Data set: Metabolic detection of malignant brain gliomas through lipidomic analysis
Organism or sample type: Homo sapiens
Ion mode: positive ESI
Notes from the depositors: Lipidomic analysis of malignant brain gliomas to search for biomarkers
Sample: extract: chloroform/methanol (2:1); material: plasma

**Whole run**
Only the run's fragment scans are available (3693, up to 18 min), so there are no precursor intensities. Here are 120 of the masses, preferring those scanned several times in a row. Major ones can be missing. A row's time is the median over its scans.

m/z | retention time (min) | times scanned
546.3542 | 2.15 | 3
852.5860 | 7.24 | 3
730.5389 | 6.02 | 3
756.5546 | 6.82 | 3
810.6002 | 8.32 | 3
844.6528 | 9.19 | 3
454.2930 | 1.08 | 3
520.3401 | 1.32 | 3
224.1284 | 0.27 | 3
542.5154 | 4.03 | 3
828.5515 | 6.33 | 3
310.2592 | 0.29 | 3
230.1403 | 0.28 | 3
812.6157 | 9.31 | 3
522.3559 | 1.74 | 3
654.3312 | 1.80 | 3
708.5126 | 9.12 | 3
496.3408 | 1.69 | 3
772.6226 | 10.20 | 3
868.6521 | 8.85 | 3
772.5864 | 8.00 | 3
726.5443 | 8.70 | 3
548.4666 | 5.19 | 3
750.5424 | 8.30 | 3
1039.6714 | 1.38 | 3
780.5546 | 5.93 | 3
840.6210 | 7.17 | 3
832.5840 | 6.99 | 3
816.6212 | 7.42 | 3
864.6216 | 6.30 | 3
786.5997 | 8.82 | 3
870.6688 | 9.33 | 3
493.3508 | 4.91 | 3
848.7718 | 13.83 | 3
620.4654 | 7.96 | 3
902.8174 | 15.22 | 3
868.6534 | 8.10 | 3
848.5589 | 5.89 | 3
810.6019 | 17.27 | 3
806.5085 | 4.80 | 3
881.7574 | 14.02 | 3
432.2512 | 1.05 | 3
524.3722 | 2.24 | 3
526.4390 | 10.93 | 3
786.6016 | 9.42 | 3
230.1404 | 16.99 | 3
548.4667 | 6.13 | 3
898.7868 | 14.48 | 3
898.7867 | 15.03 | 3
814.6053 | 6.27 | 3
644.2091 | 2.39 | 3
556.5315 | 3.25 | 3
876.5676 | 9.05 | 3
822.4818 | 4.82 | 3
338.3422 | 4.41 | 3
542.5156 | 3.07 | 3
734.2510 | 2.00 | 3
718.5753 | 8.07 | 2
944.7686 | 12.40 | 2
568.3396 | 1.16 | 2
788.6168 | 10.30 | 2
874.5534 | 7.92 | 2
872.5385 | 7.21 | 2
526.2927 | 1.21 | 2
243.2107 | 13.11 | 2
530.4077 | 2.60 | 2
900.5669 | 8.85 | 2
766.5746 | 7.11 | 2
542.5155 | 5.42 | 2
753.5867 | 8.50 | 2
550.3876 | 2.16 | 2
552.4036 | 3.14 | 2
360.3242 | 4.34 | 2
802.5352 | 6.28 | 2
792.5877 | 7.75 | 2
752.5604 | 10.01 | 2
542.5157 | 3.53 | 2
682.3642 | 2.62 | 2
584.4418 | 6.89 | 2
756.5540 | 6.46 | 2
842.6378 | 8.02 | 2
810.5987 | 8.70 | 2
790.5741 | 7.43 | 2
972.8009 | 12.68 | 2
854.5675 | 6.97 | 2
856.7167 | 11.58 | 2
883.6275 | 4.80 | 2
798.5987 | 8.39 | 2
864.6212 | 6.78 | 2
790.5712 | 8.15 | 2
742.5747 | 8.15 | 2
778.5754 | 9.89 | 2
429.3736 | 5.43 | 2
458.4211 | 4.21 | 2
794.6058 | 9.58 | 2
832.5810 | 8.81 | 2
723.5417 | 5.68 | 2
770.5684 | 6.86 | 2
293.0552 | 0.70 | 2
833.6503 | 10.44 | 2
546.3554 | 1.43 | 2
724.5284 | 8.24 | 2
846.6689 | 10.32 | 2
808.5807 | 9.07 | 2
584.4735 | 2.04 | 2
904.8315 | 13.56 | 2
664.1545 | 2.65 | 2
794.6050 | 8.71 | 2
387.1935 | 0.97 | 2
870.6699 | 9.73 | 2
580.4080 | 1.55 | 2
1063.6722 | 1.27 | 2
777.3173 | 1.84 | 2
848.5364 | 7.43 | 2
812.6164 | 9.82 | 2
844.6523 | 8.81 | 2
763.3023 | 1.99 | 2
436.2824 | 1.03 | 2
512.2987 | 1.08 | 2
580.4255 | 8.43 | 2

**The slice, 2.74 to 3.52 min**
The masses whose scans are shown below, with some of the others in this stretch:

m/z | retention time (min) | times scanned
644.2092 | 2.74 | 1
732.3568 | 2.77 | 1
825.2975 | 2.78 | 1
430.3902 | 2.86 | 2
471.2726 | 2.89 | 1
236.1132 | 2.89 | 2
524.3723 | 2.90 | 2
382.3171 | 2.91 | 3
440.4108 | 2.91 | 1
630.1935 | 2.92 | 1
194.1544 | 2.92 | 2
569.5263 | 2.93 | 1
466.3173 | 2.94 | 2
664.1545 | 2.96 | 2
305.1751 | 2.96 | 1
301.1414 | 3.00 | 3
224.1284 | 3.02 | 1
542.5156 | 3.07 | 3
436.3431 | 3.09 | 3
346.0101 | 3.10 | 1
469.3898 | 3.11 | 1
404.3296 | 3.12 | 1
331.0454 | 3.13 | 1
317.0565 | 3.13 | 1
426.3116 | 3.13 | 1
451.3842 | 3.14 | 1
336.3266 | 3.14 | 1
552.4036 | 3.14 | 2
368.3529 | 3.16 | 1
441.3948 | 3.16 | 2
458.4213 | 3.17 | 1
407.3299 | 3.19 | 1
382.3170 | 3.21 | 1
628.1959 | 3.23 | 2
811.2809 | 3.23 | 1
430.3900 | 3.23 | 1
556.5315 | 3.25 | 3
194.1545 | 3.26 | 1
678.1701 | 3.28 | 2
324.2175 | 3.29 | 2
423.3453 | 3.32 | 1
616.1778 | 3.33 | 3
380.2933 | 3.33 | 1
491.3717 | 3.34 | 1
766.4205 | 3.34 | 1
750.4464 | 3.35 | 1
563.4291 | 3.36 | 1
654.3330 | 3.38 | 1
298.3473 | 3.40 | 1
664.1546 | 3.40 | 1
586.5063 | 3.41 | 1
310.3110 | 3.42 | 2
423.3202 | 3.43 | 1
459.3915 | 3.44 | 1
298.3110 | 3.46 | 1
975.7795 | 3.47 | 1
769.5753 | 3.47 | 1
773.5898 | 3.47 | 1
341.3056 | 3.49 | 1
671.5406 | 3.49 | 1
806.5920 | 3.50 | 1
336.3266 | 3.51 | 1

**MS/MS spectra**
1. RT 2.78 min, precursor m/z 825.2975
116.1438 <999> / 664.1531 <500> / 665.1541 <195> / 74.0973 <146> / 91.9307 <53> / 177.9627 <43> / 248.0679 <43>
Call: Fragments with one fitting formula: 116.1438 C7H18N+, 74.0973 C4H12N+.

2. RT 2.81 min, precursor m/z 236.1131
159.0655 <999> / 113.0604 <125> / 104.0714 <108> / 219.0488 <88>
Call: [M+NH4]+ of C9H14O6; probably triacetin, CC(=O)OCC(COC(C)=O)OC(C)=O or a near isomer. (p = 0.84).
Fragment ions:
- m/z 113.0604 C6H9O2+
- m/z 159.0655 C7H11O4+ loss of C2H7NO2
Ranked candidates for C9H14O6 [M+NH4]+:
- 0.42 triacetin, CC(=O)OCC(COC(C)=O)OC(C)=O
- 0.04 1,1-diacetyloxypropan-2-yl acetate, CC(=O)OC(C)C(OC(C)=O)OC(C)=O
- 0.54 not listed

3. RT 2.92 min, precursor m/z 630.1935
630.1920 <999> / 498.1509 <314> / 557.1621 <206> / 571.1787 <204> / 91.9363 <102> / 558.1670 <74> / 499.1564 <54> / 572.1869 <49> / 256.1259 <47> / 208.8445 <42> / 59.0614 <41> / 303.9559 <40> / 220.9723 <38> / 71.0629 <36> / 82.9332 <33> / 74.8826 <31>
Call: Losses from the precursor: C5H8O4 to 498.1509. Fragments with one fitting formula: 59.0614 C2H7N2+.

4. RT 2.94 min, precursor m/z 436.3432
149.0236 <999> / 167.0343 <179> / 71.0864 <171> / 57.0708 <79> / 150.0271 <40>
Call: C26H46NO4+; most likely C26H42O4 as [M+NH4]+. No structure assigned. (p = 0.93).
Fragment ions:
- m/z 57.0708 C4H9+
- m/z 71.0864 C5H11+
- m/z 149.0236 C8H5O3+
- m/z 167.0343 C8H7O4+
Ranked candidates for C26H42O4 [M+NH4]+:
- 0.11 Dinonyl phthalate, CCCCCCCCCOC(=O)c1ccccc1C(=O)OCCCCCCCCC
- 0.05 Octyl decyl phthalate, CCCCCCCCCCOC(=O)c1ccccc1C(=O)OCCCCCCCC
- 0.04 1-O-heptyl 2-O-undecyl benzene-1,2-dicarboxylate, CCCCCCCCCCCOC(=O)c1ccccc1C(=O)OCCCCCCC
- 0.03 bis(2-ethylheptyl) benzene-1,2-dicarboxylate, CCCCCC(CC)COC(=O)c1ccccc1C(=O)OCC(CC)CCCCC
- 0.77 not listed

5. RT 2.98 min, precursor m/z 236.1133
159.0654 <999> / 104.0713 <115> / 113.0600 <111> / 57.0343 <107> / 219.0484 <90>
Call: [M+NH4]+ of C9H14O6; probably triacetin, CC(=O)OCC(COC(C)=O)OC(C)=O or a near isomer. (p = 0.84).
Fragment ions:
- m/z 57.0343 C3H5O+
- m/z 113.0600 C6H9O2+
- m/z 159.0654 C7H11O4+ loss of C2H7NO2
Ranked candidates for C9H14O6 [M+NH4]+:
- 0.42 triacetin, CC(=O)OCC(COC(C)=O)OC(C)=O
- 0.04 1,1-diacetyloxypropan-2-yl acetate, CC(=O)OC(C)C(OC(C)=O)OC(C)=O
- 0.54 not listed

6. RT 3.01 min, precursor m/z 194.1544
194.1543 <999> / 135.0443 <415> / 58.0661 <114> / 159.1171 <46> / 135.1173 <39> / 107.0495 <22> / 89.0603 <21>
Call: C12H20NO+; most likely C12H19NO as [M+H]+. No structure assigned.

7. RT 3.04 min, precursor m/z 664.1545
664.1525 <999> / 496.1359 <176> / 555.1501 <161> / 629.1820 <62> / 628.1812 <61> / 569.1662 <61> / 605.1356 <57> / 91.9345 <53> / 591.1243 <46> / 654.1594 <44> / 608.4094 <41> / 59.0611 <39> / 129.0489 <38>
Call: Losses from the precursor: HCl to 628.1812. Fragments with one fitting formula: 59.0611 C2H7N2+.

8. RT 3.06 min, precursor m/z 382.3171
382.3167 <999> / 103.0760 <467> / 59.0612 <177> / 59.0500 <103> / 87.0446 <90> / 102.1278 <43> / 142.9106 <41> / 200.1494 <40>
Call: Fragments with one fitting formula: 103.0760 C5H11O2+, 102.1278 C6H16N+, 87.0446 C4H7O2+, 59.0612 C2H7N2+, 59.0500 C3H7O+.

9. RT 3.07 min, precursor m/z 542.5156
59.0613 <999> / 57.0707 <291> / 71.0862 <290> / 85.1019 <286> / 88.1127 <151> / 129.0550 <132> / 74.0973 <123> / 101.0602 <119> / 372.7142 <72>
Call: Fragments with one fitting formula: 88.1127 C5H14N+, 85.1019 C6H13+, 74.0973 C4H12N+, 71.0862 C5H11+, 59.0613 C2H7N2+, 57.0707 C4H9+.

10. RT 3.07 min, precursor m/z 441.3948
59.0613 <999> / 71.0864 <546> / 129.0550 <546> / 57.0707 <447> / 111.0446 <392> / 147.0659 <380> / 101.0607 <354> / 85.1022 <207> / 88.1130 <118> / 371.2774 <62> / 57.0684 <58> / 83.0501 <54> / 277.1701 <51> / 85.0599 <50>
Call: C27H53O4+; most likely C27H52O4 as [M+H]+. No structure assigned. (p = 0.89).
Fragment ions:
- m/z 57.0707 C4H9+
- m/z 71.0864 C5H11+
- m/z 83.0501 C5H7O+
- m/z 85.1022 C6H13+
- m/z 101.0607 C5H9O2+
- m/z 111.0446 C6H7O2+
- m/z 129.0550 C6H9O3+
- m/z 147.0659 C6H11O4+
Ranked candidates for C27H52O4 [M+H]+:
- 0.14 CCCCCCCCCCCCCOC(=O)CCCCC(=O)OCCCCCCCC (in silico)
- 0.86 not listed

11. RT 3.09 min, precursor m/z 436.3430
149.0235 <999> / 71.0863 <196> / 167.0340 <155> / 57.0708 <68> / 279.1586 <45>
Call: C26H46NO4+; most likely C26H42O4 as [M+NH4]+. No structure assigned. (p = 0.93). Likely class: Benzene and substituted derivatives.
Fragment ions:
- m/z 57.0708 C4H9+
- m/z 71.0863 C5H11+
- m/z 149.0235 C8H5O3+
- m/z 167.0340 C8H7O4+
Ranked candidates for C26H42O4 [M+NH4]+:
- 0.11 Dinonyl phthalate, CCCCCCCCCOC(=O)c1ccccc1C(=O)OCCCCCCCCC
- 0.05 Octyl decyl phthalate, CCCCCCCCCCOC(=O)c1ccccc1C(=O)OCCCCCCCC
- 0.04 1-O-heptyl 2-O-undecyl benzene-1,2-dicarboxylate, CCCCCCCCCCCOC(=O)c1ccccc1C(=O)OCCCCCCC
- 0.03 bis(2-ethylheptyl) benzene-1,2-dicarboxylate, CCCCCC(CC)COC(=O)c1ccccc1C(=O)OCC(CC)CCCCC
- 0.77 not listed

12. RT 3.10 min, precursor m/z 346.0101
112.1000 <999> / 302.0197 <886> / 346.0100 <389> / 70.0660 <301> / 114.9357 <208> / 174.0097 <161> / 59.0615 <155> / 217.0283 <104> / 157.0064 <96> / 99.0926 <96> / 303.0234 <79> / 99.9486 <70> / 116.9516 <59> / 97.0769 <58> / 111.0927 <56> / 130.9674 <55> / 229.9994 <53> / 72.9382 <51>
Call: Reads as iron adduct ion (FeC10H14N2O8+). (p = 0.56)

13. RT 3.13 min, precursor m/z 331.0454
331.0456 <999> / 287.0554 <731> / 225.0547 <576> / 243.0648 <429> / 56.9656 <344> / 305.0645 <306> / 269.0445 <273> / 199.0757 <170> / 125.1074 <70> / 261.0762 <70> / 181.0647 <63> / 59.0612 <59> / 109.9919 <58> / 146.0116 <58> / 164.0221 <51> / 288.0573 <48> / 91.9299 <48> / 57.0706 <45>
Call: Losses from the precursor: CO2 to 287.0554. Fragments with one fitting formula: 125.1074 C7H13N2+, 59.0612 C2H7N2+, 57.0706 C4H9+.

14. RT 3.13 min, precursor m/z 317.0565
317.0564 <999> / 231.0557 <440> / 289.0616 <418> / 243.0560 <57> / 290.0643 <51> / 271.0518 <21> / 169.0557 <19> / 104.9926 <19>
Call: Losses from the precursor: CO to 289.0616, C2H2O3 to 243.0560, C3H2O3 to 231.0557. Formula candidates: C13H14N2NaO4S+, score 0.16.

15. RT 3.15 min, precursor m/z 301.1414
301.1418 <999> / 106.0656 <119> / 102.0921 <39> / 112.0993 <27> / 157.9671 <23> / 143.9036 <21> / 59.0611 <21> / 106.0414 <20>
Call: Tentative composition C16H22NaO4+. Possibly formed in the source.

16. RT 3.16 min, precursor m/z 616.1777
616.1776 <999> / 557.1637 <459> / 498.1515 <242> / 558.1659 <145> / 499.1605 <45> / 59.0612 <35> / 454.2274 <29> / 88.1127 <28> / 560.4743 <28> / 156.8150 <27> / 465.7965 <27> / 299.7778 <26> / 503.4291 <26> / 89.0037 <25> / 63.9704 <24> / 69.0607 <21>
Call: Fragments with one fitting formula: 88.1127 C5H14N+, 59.0612 C2H7N2+.

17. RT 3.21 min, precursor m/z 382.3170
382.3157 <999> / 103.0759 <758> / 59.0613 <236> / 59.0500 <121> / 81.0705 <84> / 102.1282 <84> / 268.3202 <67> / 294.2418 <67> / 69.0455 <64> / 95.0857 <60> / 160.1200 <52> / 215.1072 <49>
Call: Fragments with one fitting formula: 103.0759 C5H11O2+, 102.1282 C6H16N+, 95.0857 C7H11+, 81.0705 C6H9+, 69.0455 C3H5N2+, 59.0613 C2H7N2+, 59.0500 C3H7O+.

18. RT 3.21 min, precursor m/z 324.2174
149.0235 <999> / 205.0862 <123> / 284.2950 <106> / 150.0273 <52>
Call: [M+NH4]+ of C18H26O4; a weak lead is 2-O-(3-methylbutyl) 1-O-pentyl benzene-1,2-dicarboxylate, CCCCCOC(=O)c1ccccc1C(=O)OCCC(C)C or something close to it. (p = 0.51).
Fragment ions:
- m/z 149.0235 C8H5O3+

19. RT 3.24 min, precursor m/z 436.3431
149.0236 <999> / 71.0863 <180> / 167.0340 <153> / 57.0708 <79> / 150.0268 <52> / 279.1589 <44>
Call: C26H46NO4+; most likely C26H42O4 as [M+NH4]+. No structure assigned. (p = 0.93).
Fragment ions:
- m/z 57.0708 C4H9+
- m/z 71.0863 C5H11+
- m/z 149.0236 C8H5O3+
- m/z 167.0340 C8H7O4+
- m/z 279.1589 C16H23O4+
Ranked candidates for C26H42O4 [M+NH4]+:
- 0.11 Dinonyl phthalate, CCCCCCCCCOC(=O)c1ccccc1C(=O)OCCCCCCCCC
- 0.05 Octyl decyl phthalate, CCCCCCCCCCOC(=O)c1ccccc1C(=O)OCCCCCCCC
- 0.04 1-O-heptyl 2-O-undecyl benzene-1,2-dicarboxylate, CCCCCCCCCCCOC(=O)c1ccccc1C(=O)OCCCCCCC
- 0.03 bis(2-ethylheptyl) benzene-1,2-dicarboxylate, CCCCCC(CC)COC(=O)c1ccccc1C(=O)OCC(CC)CCCCC
- 0.77 not listed

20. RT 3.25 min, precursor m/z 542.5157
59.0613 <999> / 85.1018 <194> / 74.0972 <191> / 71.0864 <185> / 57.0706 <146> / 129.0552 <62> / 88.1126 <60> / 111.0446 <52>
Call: Fragments with one fitting formula: 88.1126 C5H14N+, 85.1018 C6H13+, 74.0972 C4H12N+, 71.0864 C5H11+, 59.0613 C2H7N2+, 57.0706 C4H9+.

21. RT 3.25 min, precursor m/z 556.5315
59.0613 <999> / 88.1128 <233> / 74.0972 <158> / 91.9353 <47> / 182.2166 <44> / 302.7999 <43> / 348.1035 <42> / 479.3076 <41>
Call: Fragments with one fitting formula: 88.1128 C5H14N+, 74.0972 C4H12N+, 59.0613 C2H7N2+.

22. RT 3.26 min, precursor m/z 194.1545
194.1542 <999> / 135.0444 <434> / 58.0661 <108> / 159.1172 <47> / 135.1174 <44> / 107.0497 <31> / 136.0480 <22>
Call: C12H20NO+; most likely C12H19NO as [M+H]+. No structure assigned.

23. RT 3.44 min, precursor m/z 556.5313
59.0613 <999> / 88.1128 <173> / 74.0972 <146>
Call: Fragments with one fitting formula: 88.1128 C5H14N+, 74.0972 C4H12N+, 59.0613 C2H7N2+.

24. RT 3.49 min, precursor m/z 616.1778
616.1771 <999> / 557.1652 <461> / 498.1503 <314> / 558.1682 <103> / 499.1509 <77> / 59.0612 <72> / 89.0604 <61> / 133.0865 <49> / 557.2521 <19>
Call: Fragments with one fitting formula: 89.0604 C4H9O2+, 59.0612 C2H7N2+.

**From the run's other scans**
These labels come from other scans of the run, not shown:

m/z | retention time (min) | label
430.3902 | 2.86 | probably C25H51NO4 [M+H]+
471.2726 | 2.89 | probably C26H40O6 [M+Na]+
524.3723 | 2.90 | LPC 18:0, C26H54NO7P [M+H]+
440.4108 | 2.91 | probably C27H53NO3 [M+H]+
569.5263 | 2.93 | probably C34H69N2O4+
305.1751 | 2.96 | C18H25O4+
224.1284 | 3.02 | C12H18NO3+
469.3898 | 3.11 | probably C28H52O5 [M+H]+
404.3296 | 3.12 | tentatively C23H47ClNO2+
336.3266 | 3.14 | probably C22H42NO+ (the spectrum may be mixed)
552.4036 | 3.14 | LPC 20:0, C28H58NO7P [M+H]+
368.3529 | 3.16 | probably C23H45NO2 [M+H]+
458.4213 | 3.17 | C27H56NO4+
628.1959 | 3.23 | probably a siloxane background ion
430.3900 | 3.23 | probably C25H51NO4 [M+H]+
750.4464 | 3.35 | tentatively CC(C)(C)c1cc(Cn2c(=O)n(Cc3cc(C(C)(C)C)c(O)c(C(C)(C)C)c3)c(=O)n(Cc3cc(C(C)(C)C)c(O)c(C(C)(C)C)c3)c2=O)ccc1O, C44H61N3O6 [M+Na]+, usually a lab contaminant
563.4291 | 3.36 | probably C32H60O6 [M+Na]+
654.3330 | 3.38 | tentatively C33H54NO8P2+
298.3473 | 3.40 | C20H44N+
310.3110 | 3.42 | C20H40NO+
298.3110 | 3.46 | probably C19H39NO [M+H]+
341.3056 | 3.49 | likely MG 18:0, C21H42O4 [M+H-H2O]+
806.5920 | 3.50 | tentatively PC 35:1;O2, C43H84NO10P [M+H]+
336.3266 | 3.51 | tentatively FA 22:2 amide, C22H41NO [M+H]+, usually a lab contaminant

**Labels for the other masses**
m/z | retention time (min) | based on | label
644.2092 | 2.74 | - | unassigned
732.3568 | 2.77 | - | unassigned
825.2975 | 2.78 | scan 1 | unassigned
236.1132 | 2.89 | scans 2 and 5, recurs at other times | likely triacetin or an isomer, C9H14O6 [M+NH4]+ (perhaps background, or a peak's tail)
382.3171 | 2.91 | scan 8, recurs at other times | unassigned (perhaps background, or a peak's tail)
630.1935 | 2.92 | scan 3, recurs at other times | unassigned (perhaps background, or a peak's tail)
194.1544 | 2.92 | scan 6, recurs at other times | probably C12H19NO [M+H]+ (perhaps background, or a peak's tail)
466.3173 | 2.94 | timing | probably [M+NH4]+ of the molecule that gives 471.2726 (C26H40O6)
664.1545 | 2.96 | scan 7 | unassigned
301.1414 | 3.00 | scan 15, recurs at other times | tentatively C16H22NaO4+ (perhaps background, or a peak's tail)
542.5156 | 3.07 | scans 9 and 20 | unassigned
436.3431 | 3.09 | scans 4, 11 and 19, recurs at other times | probably C26H42O4 [M+NH4]+ (perhaps background, or a peak's tail)
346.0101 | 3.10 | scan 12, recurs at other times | probably an iron adduct ion (perhaps background, or a peak's tail)
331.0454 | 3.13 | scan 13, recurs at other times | unassigned (perhaps background, or a peak's tail)
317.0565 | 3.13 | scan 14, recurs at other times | unassigned (perhaps background, or a peak's tail)
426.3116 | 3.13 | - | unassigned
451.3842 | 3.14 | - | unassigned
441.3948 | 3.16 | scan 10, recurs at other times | probably C27H52O4 [M+H]+ (perhaps background, or a peak's tail)
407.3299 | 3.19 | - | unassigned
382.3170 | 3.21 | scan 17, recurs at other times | unassigned (perhaps background, or a peak's tail)
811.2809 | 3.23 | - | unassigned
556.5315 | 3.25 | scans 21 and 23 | unassigned
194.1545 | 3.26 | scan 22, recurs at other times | probably C12H19NO [M+H]+ (perhaps background, or a peak's tail)
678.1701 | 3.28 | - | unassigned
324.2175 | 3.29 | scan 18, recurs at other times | tentatively 2-O-(3-methylbutyl) 1-O-pentyl benzene-1,2-dicarboxylate or an isomer, C18H26O4 [M+NH4]+, usually a lab contaminant (perhaps background, or a peak's tail)
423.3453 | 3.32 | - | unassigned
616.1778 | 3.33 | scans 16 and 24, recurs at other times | unassigned (perhaps background, or a peak's tail)
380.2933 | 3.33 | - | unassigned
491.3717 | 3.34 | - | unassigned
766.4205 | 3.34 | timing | probably [M+K]+ of the molecule that gives 750.4464 (C44H61N3O6), usually a lab contaminant
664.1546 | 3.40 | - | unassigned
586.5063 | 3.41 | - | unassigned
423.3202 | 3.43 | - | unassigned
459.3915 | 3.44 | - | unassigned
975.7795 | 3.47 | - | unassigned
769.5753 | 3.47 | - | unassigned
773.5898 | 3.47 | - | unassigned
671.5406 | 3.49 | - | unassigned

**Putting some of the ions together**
- At 2.89 min, 2 masses probably come from one molecule, C26H40O6: 471.2726 [M+Na]+ and 466.3173 [M+NH4]+.
- At 3.35 min, 2 masses probably come from one molecule, tentatively CC(C)(C)c1cc(Cn2c(=O)n(Cc3cc(C(C)(C)C)c(O)c(C(C)(C)C)c3)c(=O)n(Cc3cc(C(C)(C)C)c(O)c(C(C)(C)C)c3)c2=O)ccc1O (C44H61N3O6), usually a lab contaminant: 750.4464 [M+Na]+ and 766.4205 [M+K]+.